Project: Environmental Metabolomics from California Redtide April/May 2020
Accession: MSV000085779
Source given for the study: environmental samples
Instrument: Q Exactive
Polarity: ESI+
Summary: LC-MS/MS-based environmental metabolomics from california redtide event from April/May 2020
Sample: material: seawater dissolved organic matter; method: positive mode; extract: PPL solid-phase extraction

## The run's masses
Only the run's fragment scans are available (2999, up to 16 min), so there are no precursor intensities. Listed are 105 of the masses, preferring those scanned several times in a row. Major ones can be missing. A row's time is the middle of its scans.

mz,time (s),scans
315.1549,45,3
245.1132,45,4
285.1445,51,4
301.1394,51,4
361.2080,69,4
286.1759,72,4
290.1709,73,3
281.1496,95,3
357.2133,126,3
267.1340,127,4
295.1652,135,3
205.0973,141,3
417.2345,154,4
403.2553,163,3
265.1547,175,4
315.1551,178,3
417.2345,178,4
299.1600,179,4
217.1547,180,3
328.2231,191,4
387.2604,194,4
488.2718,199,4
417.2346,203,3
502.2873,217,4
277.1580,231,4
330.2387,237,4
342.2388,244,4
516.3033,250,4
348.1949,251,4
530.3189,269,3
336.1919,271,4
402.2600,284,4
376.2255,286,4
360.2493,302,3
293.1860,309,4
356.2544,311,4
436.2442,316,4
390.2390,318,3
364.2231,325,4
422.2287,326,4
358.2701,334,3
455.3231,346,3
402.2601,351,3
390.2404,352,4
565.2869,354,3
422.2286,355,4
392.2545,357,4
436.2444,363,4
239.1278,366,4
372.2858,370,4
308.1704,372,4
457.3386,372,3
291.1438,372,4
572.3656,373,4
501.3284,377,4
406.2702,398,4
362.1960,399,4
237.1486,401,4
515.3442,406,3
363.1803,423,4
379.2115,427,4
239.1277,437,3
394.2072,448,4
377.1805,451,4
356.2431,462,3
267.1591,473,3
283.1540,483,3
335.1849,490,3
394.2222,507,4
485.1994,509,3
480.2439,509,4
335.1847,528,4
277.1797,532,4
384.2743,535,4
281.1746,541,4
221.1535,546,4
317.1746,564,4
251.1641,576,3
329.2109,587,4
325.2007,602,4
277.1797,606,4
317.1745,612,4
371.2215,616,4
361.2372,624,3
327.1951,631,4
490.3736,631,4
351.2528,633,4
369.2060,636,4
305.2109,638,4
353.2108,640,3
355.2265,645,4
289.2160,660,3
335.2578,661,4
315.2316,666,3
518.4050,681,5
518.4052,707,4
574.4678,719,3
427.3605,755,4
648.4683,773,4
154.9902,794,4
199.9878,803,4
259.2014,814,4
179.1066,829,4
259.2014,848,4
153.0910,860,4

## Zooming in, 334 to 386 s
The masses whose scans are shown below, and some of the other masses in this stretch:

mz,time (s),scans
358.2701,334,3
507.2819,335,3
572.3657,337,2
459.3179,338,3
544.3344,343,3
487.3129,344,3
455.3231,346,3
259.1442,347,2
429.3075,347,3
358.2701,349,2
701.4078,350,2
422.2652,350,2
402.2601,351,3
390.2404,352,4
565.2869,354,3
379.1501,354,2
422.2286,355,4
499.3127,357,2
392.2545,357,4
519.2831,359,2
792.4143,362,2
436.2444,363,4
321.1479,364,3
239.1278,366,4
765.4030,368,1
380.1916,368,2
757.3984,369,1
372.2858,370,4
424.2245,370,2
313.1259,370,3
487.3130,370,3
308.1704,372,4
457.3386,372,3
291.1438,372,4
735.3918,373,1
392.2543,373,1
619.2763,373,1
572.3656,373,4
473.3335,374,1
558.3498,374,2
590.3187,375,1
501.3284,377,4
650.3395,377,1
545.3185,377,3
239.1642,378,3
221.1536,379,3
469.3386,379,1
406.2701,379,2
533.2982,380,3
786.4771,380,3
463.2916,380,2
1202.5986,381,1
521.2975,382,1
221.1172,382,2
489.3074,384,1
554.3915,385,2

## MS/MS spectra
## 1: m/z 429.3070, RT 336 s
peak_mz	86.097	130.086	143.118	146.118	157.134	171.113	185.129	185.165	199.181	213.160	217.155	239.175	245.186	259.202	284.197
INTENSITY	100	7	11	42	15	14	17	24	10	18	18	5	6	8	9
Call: Ion C21H41N4O5+, likely [M+H]+ of C21H40N4O5; structure open.
Assigned peaks:
m/z 86.097 C5H12N+
m/z 130.086 C6H12NO2+
m/z 143.118 C7H15N2O+
m/z 146.118 C7H16NO2+
m/z 157.134 C8H17N2O+
m/z 171.113 C8H15N2O2+
m/z 185.129 C9H17N2O2+
m/z 185.165 C10H21N2O+
m/z 199.181 C11H23N2O+
m/z 213.160 C11H21N2O2+
m/z 217.155 C10H21N2O3+
m/z 239.175 C13H23N2O2+ loss of C8H18N2O3
m/z 245.186 C12H25N2O3+ loss of C9H16N2O2
m/z 259.202 C13H27N2O3+ loss of C8H14N2O2
m/z 284.197 C14H26N3O3+ loss of C7H15NO2

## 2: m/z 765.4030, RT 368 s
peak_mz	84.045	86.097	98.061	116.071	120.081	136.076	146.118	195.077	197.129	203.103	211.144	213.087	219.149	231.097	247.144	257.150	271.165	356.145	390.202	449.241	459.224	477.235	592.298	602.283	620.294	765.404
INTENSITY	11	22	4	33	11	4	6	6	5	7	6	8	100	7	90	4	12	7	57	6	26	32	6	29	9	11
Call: Ion C36H57N6O12+, likely [M+H]+ of C36H56N6O12; structure open.
Assigned peaks:
m/z 84.045 C4H6NO+
m/z 86.097 C5H12N+
m/z 98.061 C5H8NO+
m/z 116.071 C5H10NO2+
m/z 120.081 C8H10N+
m/z 136.076 C8H10NO+
m/z 146.118 C7H16NO2+
m/z 195.077 C9H11N2O3+
m/z 197.129 C10H17N2O2+
m/z 203.103 C8H15N2O4+
m/z 211.144 C11H19N2O2+
m/z 213.087 C9H13N2O4+
m/z 219.149 C13H19N2O+
m/z 231.097 C9H15N2O5+
m/z 247.144 C14H19N2O2+
m/z 257.150 C12H21N2O4+
m/z 271.165 C13H23N2O4+
m/z 356.145 C15H22N3O7+
m/z 390.202 C20H28N3O5+
m/z 449.241 C22H33N4O6+
m/z 592.298 C28H42N5O9+ loss of C8H15NO3
m/z 602.283 C29H40N5O9+ loss of C7H17NO3
m/z 620.294 C29H42N5O10+ loss of C7H15NO2
m/z 765.404 C36H57N6O12+ precursor

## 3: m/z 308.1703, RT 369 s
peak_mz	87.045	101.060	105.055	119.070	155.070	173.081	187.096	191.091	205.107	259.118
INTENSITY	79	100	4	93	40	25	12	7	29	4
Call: [M+NH4]+ of C13H22O7; best candidate, uncertain: COC(=O)CC(C)OC(=O)CC(C)OC(=O)CC(C)O.
Assigned peaks:
m/z 87.045 C4H7O2+
m/z 101.060 C5H9O2+
m/z 105.055 C4H9O3+
m/z 119.070 C5H11O3+ loss of C8H15NO4
m/z 155.070 C8H11O3+
m/z 173.081 C8H13O4+ loss of C5H13NO3
m/z 187.096 C9H15O4+ loss of C4H11NO3
m/z 191.091 C8H15O5+ loss of C5H11NO2
m/z 205.107 C9H17O5+ loss of C4H9NO2
m/z 259.118 C12H19O6+
Ranked candidates for C13H22O7 [M+NH4]+:
COC(=O)CC(C)OC(=O)CC(C)OC(=O)CC(C)O 0.51
something else 0.49

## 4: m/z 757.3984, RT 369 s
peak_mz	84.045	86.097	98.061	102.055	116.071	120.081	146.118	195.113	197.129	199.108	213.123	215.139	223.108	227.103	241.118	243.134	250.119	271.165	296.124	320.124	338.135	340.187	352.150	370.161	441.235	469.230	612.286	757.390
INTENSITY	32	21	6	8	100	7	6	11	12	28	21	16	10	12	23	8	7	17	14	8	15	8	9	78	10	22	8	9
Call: By mass alone: 146.118 C7H16NO2+, 120.081 C8H10N+, 116.071 C5H10NO2+, 102.055 C4H8NO2+, 98.061 C5H8NO+, 86.097 C5H12N+, 84.045 C4H6NO+.

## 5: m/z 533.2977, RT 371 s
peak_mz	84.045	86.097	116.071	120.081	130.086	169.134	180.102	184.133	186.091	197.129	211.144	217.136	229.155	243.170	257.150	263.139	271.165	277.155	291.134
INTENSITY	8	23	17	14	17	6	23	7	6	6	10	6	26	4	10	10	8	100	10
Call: Tentative formulas, best first: C27H41N4O7+ 0.13; C25H46N2O8P+ 0.08. By mass alone: 169.134 C9H17N2O+, 130.086 C6H12NO2+, 120.081 C8H10N+, 116.071 C5H10NO2+, 86.097 C5H12N+, 84.045 C4H6NO+.

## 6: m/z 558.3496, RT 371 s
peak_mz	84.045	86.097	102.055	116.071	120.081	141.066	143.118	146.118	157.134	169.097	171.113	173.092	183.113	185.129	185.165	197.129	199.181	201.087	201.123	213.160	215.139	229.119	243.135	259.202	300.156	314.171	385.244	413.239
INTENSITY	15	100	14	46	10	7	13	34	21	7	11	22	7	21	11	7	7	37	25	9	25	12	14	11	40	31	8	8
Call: Ion C26H48N5O8+, likely [M+H]+ of C26H47N5O8; structure open.
Assigned peaks:
m/z 84.045 C4H6NO+
m/z 86.097 C5H12N+
m/z 102.055 C4H8NO2+
m/z 116.071 C5H10NO2+
m/z 120.081 C8H10N+
m/z 141.066 C6H9N2O2+
m/z 143.118 C7H15N2O+
m/z 146.118 C7H16NO2+
m/z 157.134 C8H17N2O+
m/z 169.097 C8H13N2O2+
m/z 171.113 C8H15N2O2+
m/z 173.092 C7H13N2O3+
m/z 183.113 C9H15N2O2+
m/z 185.129 C9H17N2O2+
m/z 185.165 C10H21N2O+
m/z 197.129 C10H17N2O2+
m/z 199.181 C11H23N2O+
m/z 201.087 C8H13N2O4+
m/z 201.123 C9H17N2O3+
m/z 213.160 C11H21N2O2+
m/z 215.139 C10H19N2O3+
m/z 229.119 C10H17N2O4+
m/z 243.135 C11H19N2O4+
m/z 259.202 C13H27N2O3+
m/z 300.156 C13H22N3O5+
m/z 314.171 C14H24N3O5+
m/z 385.244 C18H33N4O5+ loss of C8H15NO3
m/z 413.239 C19H33N4O6+ loss of C7H15NO2

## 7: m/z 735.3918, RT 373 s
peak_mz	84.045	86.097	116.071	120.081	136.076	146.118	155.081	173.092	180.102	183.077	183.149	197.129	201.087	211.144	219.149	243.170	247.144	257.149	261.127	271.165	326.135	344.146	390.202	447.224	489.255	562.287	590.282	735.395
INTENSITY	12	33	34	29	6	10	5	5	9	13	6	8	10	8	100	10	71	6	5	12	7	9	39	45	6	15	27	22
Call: Ion C35H55N6O11+, likely [M+H]+ of C35H54N6O11; structure open.
Assigned peaks:
m/z 84.045 C4H6NO+
m/z 86.097 C5H12N+
m/z 116.071 C5H10NO2+
m/z 120.081 C8H10N+
m/z 136.076 C8H10NO+
m/z 146.118 C7H16NO2+
m/z 155.081 C7H11N2O2+
m/z 173.092 C7H13N2O3+
m/z 180.102 C10H14NO2+
m/z 183.077 C8H11N2O3+
m/z 183.149 C10H19N2O+
m/z 197.129 C10H17N2O2+
m/z 201.087 C8H13N2O4+
m/z 211.144 C11H19N2O2+
m/z 219.149 C13H19N2O+
m/z 243.170 C12H23N2O3+
m/z 247.144 C14H19N2O2+
m/z 257.149 C12H21N2O4+
m/z 271.165 C13H23N2O4+
m/z 326.135 C14H20N3O6+
m/z 344.146 C14H22N3O7+
m/z 390.202 C20H28N3O5+
m/z 489.255 C21H37N4O9+
m/z 562.287 C27H40N5O8+ loss of C8H15NO3
m/z 590.282 C28H40N5O9+ loss of C7H15NO2
m/z 735.395 C35H55N6O11+ precursor

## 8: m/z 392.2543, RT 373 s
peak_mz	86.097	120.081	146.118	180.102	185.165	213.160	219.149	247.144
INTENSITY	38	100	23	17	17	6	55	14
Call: Ion C21H34N3O4+, likely [M+H]+ of C21H33N3O4; structure open.
Assigned peaks:
m/z 86.097 C5H12N+
m/z 120.081 C8H10N+
m/z 146.118 C7H16NO2+
m/z 180.102 C10H14NO2+
m/z 185.165 C10H21N2O+
m/z 213.160 C11H21N2O2+ loss of C10H13NO2
m/z 219.149 C13H19N2O+ loss of C8H15NO3
m/z 247.144 C14H19N2O2+ loss of C7H15NO2

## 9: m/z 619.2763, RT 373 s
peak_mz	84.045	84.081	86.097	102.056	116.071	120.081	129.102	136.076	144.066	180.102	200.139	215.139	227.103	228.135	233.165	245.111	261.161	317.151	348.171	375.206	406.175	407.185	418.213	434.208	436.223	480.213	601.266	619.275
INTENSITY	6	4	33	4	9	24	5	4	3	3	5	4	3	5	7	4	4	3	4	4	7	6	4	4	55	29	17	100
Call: Ion C33H39N4O8+, likely [M+H]+ of C33H38N4O8; structure open.
Assigned peaks:
m/z 84.045 C4H6NO+
m/z 84.081 C5H10N+
m/z 86.097 C5H12N+
m/z 102.056 C4H8NO2+
m/z 116.071 C5H10NO2+
m/z 120.081 C8H10N+
m/z 129.102 C6H13N2O+
m/z 136.076 C8H10NO+
m/z 144.066 C6H10NO3+
m/z 180.102 C10H14NO2+
m/z 200.139 C9H18N3O2+
m/z 215.139 C10H19N2O3+
m/z 227.103 C10H15N2O4+
m/z 228.135 C10H18N3O3+
m/z 233.165 C14H21N2O+
m/z 261.161 C15H21N2O2+
m/z 317.151 C17H21N2O4+
m/z 348.171 C21H22N3O2+
m/z 406.175 C20H26N2O7+•
m/z 407.185 C25H27O5+
m/z 418.213 C25H28N3O3+
m/z 434.208 C25H28N3O4+ loss of C8H11NO4
m/z 436.223 C25H30N3O4+ loss of C8H9NO4
m/z 480.213 C26H30N3O6+ loss of C7H9NO2
m/z 601.266 C33H37N4O7+ loss of H2O
m/z 619.275 C33H39N4O8+ precursor

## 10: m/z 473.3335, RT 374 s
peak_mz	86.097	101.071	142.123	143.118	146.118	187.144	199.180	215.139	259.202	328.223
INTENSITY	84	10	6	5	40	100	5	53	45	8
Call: Ion C23H45N4O6+, likely [M+H]+ of C23H44N4O6; structure open. Class: Polypeptides.
Assigned peaks:
m/z 86.097 C5H12N+
m/z 101.071 C4H9N2O+
m/z 142.123 C8H16NO+
m/z 143.118 C7H15N2O+
m/z 146.118 C7H16NO2+
m/z 187.144 C9H19N2O2+
m/z 199.180 C11H23N2O+
m/z 215.139 C10H19N2O3+
m/z 259.202 C13H27N2O3+
m/z 328.223 C16H30N3O4+ loss of C7H15NO2
Ranked candidates for C23H44N4O6 [M+H]+:
COC(=O)C(CC(C)C)NC(=O)C(CC(C)C)NC(=O)C(CC(C)C)NC(=O)C(N)C(C)O (in silico) 0.10
something else 0.90

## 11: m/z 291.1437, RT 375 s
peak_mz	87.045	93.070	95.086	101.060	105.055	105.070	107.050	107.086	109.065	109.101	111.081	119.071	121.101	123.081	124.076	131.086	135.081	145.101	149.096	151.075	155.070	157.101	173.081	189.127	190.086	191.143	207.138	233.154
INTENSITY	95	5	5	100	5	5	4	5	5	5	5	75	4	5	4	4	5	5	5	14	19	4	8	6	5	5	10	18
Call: Comes out with scan 3, and the two masses fit one molecule, C13H22O7, as [M+NH4]+ there and [M+H]+ here. That would make the ion C13H23O7+.
Assigned peaks:
m/z 87.045 C4H7O2+
m/z 93.070 C7H9+ loss of C6H14O7
m/z 95.086 C7H11+ loss of C6H12O7
m/z 101.060 C5H9O2+ loss of C8H14O5
m/z 105.055 C4H9O3+ loss of C9H14O4
m/z 105.070 C8H9+
m/z 107.050 C7H7O+
m/z 107.086 C8H11+ loss of C5H12O7
m/z 109.065 C7H9O+ loss of C6H14O6
m/z 109.101 C8H13+ loss of C5H10O7
m/z 111.081 C7H11O+ loss of C6H12O6
m/z 119.071 C5H11O3+ loss of C8H12O4
m/z 121.101 C9H13+ loss of C4H10O7
m/z 123.081 C8H11O+ loss of C5H12O6
m/z 131.086 C10H11+
m/z 135.081 C9H11O+
m/z 145.101 C11H13+
m/z 149.096 C10H13O+
m/z 151.075 C9H11O2+
m/z 155.070 C8H11O3+ loss of C5H12O4
m/z 157.101 C12H13+
m/z 173.081 C8H13O4+ loss of C5H10O3

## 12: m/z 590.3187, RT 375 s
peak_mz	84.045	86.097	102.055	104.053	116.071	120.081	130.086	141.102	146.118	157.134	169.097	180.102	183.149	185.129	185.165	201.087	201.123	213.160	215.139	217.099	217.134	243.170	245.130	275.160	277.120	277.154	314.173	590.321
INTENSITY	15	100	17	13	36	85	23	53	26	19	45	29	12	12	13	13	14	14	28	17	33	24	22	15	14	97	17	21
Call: By mass alone: 169.097 C8H13N2O2+, 157.134 C8H17N2O+, 146.118 C7H16NO2+, 141.102 C7H13N2O+, 130.086 C6H12NO2+, 120.081 C8H10N+, 116.071 C5H10NO2+, 102.055 C4H8NO2+, 86.097 C5H12N+, 84.045 C4H6NO+.

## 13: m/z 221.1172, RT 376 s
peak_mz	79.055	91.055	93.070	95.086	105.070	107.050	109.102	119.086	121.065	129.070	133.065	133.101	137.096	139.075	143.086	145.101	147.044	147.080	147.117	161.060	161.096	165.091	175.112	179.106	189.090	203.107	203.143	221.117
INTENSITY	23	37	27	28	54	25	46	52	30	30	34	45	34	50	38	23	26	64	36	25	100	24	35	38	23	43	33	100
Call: Composition C13H17O3+; not identified further.
Assigned peaks:
m/z 79.055 C6H7+ loss of C7H10O3
m/z 91.055 C7H7+ loss of C6H10O3
m/z 93.070 C7H9+ loss of C6H8O3
m/z 95.086 C7H11+ loss of C6H6O3
m/z 105.070 C8H9+ loss of C5H8O3
m/z 107.050 C7H7O+ loss of C6H10O2
m/z 109.102 C8H13+ loss of C5H4O3
m/z 119.086 C9H11+ loss of C4H6O3
m/z 121.065 C8H9O+ loss of C5H8O2
m/z 129.070 C10H9+ loss of C3H8O3
m/z 133.065 C9H9O+ loss of C4H8O2
m/z 133.101 C10H13+ loss of C3H4O3
m/z 137.096 C9H13O+ loss of C4H4O2
m/z 139.075 C8H11O2+ loss of C5H6O
m/z 143.086 C11H11+ loss of C2H6O3
m/z 145.101 C11H13+ loss of C2H4O3
m/z 147.044 C9H7O2+ loss of C4H10O
m/z 147.080 C10H11O+ loss of C3H6O2
m/z 147.117 C11H15+ loss of C2H2O3
m/z 161.060 C10H9O2+ loss of C3H8O
m/z 161.096 C11H13O+ loss of C2H4O2
m/z 165.091 C10H13O2+ loss of C3H4O
m/z 175.112 C12H15O+ loss of CH2O2
m/z 179.106 C11H15O2+ loss of C2H2O
m/z 189.090 C12H13O2+ loss of CH4O
m/z 203.107 C13H15O2+ loss of H2O
m/z 221.117 C13H17O3+ precursor

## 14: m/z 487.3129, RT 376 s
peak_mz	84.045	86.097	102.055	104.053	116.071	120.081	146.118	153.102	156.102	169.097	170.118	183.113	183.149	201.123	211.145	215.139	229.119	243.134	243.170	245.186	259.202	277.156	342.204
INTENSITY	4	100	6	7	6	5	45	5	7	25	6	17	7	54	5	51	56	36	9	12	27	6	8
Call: Ion C23H43N4O7+, likely [M+H]+ of C23H42N4O7; structure open.
Assigned peaks:
m/z 84.045 C4H6NO+
m/z 86.097 C5H12N+
m/z 102.055 C4H8NO2+
m/z 116.071 C5H10NO2+
m/z 120.081 C8H10N+
m/z 146.118 C7H16NO2+
m/z 153.102 C8H13N2O+
m/z 156.102 C8H14NO2+
m/z 169.097 C8H13N2O2+
m/z 170.118 C9H16NO2+
m/z 183.113 C9H15N2O2+
m/z 183.149 C10H19N2O+
m/z 201.123 C9H17N2O3+
m/z 211.145 C11H19N2O2+
m/z 215.139 C10H19N2O3+
m/z 229.119 C10H17N2O4+
m/z 243.134 C11H19N2O4+
m/z 243.170 C12H23N2O3+
m/z 245.186 C12H25N2O3+
m/z 259.202 C13H27N2O3+
m/z 342.204 C16H28N3O5+ loss of C7H15NO2

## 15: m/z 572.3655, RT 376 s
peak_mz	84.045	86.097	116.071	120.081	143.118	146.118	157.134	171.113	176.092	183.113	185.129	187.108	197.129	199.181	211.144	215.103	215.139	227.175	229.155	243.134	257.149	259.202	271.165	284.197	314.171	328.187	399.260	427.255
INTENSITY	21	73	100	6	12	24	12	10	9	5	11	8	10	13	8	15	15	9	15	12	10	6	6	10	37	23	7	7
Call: Ion C27H50N5O8+, likely [M+H]+ of C27H49N5O8; structure open.
Assigned peaks:
m/z 84.045 C4H6NO+
m/z 86.097 C5H12N+
m/z 116.071 C5H10NO2+
m/z 120.081 C8H10N+
m/z 143.118 C7H15N2O+
m/z 146.118 C7H16NO2+
m/z 157.134 C8H17N2O+
m/z 171.113 C8H15N2O2+
m/z 176.092 C7H14NO4+
m/z 183.113 C9H15N2O2+
m/z 185.129 C9H17N2O2+
m/z 187.108 C8H15N2O3+
m/z 197.129 C10H17N2O2+
m/z 199.181 C11H23N2O+
m/z 211.144 C11H19N2O2+
m/z 215.103 C9H15N2O4+
m/z 215.139 C10H19N2O3+
m/z 227.175 C12H23N2O2+
m/z 229.155 C11H21N2O3+
m/z 243.134 C11H19N2O4+
m/z 257.149 C12H21N2O4+
m/z 259.202 C13H27N2O3+
m/z 271.165 C13H23N2O4+
m/z 284.197 C14H26N3O3+
m/z 314.171 C14H24N3O5+
m/z 328.187 C15H26N3O5+
m/z 399.260 C19H35N4O5+ loss of C8H15NO3
m/z 427.255 C20H35N4O6+ loss of C7H15NO2

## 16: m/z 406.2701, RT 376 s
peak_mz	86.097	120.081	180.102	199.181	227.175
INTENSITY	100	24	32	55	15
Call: Ion C22H36N3O4+, likely [M+H]+ of C22H35N3O4; structure open.
Assigned peaks:
m/z 86.097 C5H12N+
m/z 120.081 C8H10N+
m/z 180.102 C10H14NO2+
m/z 199.181 C11H23N2O+
m/z 227.175 C12H23N2O2+ loss of C10H13NO2
Ranked candidates for C22H35N3O4 [M+H]+:
COC(=O)C(Cc1ccccc1)NC(=O)C(CC(C)C)NC(=O)C(N)CC(C)C (in silico) 0.19
something else 0.81

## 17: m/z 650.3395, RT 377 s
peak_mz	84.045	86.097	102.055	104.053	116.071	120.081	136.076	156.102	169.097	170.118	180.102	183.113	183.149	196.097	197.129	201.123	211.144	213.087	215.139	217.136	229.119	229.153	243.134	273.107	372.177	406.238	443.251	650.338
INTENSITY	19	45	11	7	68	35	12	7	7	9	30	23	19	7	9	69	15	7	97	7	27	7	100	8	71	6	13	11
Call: By mass alone: 170.118 C9H16NO2+, 169.097 C8H13N2O2+, 156.102 C8H14NO2+, 136.076 C8H10NO+, 120.081 C8H10N+, 116.071 C5H10NO2+, 102.055 C4H8NO2+, 86.097 C5H12N+, 84.045 C4H6NO+.

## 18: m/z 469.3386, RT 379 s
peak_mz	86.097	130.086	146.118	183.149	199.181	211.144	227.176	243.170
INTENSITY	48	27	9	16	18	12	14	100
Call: Ion C24H45N4O5+, likely [M+H]+ of C24H44N4O5; structure open.
Assigned peaks:
m/z 86.097 C5H12N+
m/z 130.086 C6H12NO2+
m/z 146.118 C7H16NO2+
m/z 183.149 C10H19N2O+
m/z 199.181 C11H23N2O+
m/z 211.144 C11H19N2O2+
m/z 227.176 C12H23N2O2+
m/z 243.170 C12H23N2O3+

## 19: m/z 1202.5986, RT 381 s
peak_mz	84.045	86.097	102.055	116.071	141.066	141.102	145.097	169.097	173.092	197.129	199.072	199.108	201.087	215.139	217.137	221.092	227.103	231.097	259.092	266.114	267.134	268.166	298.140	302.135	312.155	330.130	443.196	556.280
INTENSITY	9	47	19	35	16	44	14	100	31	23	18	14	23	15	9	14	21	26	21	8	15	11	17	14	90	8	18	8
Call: By mass alone: 173.092 C7H13N2O3+, 169.097 C8H13N2O2+, 145.097 C6H13N2O2+, 141.102 C7H13N2O+, 141.066 C6H9N2O2+, 116.071 C5H10NO2+, 102.055 C4H8NO2+, 86.097 C5H12N+, 84.045 C4H6NO+.

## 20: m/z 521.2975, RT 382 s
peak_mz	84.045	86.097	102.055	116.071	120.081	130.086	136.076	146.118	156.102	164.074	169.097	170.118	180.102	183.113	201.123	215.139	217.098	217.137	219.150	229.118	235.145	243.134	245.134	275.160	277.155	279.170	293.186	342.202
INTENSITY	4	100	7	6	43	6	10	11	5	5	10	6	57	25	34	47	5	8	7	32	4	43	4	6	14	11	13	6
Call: Ion C26H41N4O7+, likely [M+H]+ of C26H40N4O7; structure open.
Assigned peaks:
m/z 84.045 C4H6NO+
m/z 86.097 C5H12N+
m/z 102.055 C4H8NO2+
m/z 116.071 C5H10NO2+
m/z 120.081 C8H10N+
m/z 130.086 C6H12NO2+
m/z 136.076 C8H10NO+
m/z 146.118 C7H16NO2+
m/z 156.102 C8H14NO2+
m/z 169.097 C8H13N2O2+
m/z 170.118 C9H16NO2+
m/z 180.102 C10H14NO2+
m/z 183.113 C9H15N2O2+
m/z 201.123 C9H17N2O3+
m/z 215.139 C10H19N2O3+
m/z 217.098 C12H13N2O2+
m/z 219.150 C13H19N2O+
m/z 229.118 C10H17N2O4+
m/z 235.145 C13H19N2O2+
m/z 243.134 C11H19N2O4+
m/z 275.160 C12H23N2O5+
m/z 277.155 C15H21N2O3+
m/z 279.170 C15H23N2O3+
m/z 293.186 C16H25N2O3+
m/z 342.202 C16H28N3O5+ loss of C10H13NO2

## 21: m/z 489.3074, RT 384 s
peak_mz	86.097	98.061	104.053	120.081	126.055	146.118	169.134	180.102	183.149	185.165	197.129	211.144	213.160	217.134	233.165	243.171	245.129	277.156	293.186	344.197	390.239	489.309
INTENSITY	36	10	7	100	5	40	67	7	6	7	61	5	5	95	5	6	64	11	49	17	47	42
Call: Best ion formula, uncertain: C26H41N4O5+.
Assigned peaks:
m/z 86.097 C5H12N+
m/z 98.061 C5H8NO+
m/z 120.081 C8H10N+
m/z 126.055 C6H8NO2+
m/z 146.118 C7H16NO2+
m/z 169.134 C9H17N2O+
m/z 180.102 C10H14NO2+
m/z 183.149 C10H19N2O+
m/z 185.165 C10H21N2O+
m/z 197.129 C10H17N2O2+
m/z 211.144 C11H19N2O2+
m/z 213.160 C11H21N2O2+
m/z 217.134 C13H17N2O+
m/z 233.165 C14H21N2O+
m/z 243.171 C12H23N2O3+
m/z 245.129 C14H17N2O2+
m/z 293.186 C16H25N2O3+ loss of C10H16N2O2
m/z 344.197 C19H26N3O3+ loss of C7H15NO2
m/z 390.239 C21H32N3O4+ loss of C5H9NO
m/z 489.309 C26H41N4O5+ precursor

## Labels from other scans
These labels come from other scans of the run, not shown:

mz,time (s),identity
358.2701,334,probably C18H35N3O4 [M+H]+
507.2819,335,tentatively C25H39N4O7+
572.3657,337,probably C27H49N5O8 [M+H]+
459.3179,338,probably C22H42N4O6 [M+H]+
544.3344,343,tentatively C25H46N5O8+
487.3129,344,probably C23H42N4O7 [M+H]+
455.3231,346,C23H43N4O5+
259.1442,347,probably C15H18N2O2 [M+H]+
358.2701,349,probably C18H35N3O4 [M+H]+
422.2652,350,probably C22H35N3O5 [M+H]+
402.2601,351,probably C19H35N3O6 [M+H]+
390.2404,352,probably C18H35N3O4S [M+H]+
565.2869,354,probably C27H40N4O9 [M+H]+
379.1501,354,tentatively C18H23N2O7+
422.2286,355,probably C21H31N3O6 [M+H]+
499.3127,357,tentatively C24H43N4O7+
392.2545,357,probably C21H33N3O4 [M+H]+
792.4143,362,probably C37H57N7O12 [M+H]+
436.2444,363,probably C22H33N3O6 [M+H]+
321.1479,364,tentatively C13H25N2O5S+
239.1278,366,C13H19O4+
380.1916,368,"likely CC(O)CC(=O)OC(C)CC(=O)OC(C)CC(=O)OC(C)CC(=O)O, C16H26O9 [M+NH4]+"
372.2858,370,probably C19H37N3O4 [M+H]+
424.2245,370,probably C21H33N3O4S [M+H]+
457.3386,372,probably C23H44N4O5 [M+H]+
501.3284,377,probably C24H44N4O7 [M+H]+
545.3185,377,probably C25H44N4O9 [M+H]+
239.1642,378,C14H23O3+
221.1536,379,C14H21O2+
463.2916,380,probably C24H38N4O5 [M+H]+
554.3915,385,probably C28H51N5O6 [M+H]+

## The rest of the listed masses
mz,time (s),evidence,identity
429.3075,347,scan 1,probably C21H40N4O5 [M+H]+
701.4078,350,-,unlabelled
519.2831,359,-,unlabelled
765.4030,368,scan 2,probably C36H56N6O12 [M+H]+
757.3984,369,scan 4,unlabelled
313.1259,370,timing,probably [M+Na]+ of the molecule that gives 308.1704 (tentatively COC(=O)CC(C)OC(=O)CC(C)OC(=O)CC(C)O)
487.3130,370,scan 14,probably C23H42N4O7 [M+H]+
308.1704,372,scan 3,"tentatively COC(=O)CC(C)OC(=O)CC(C)OC(=O)CC(C)O, C13H22O7 [M+NH4]+"
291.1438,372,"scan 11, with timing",probably [M+H]+ of the molecule that gives 308.1704 (tentatively COC(=O)CC(C)OC(=O)CC(C)OC(=O)CC(C)O)
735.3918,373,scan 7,probably C35H54N6O11 [M+H]+
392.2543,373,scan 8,probably C21H33N3O4 [M+H]+
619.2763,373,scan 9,probably C33H38N4O8 [M+H]+
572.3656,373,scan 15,probably C27H49N5O8 [M+H]+
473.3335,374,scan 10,probably C23H44N4O6 [M+H]+
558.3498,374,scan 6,probably C26H47N5O8 [M+H]+
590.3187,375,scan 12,unlabelled
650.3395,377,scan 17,unlabelled
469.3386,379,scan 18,probably C24H44N4O5 [M+H]+
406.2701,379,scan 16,probably C22H35N3O4 [M+H]+
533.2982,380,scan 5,unlabelled
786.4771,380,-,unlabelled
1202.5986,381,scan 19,unlabelled
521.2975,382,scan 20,probably C26H40N4O7 [M+H]+
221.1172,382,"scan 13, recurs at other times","C13H17O3+ (perhaps background, or a peak's tail)"
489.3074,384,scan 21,tentatively C26H41N4O5+

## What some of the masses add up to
- At 372 s, 3 masses probably come from one molecule, tentatively COC(=O)CC(C)OC(=O)CC(C)OC(=O)CC(C)O (C13H22O7): 308.1704 [M+NH4]+, 291.1438 [M+H]+ and 313.1259 [M+Na]+.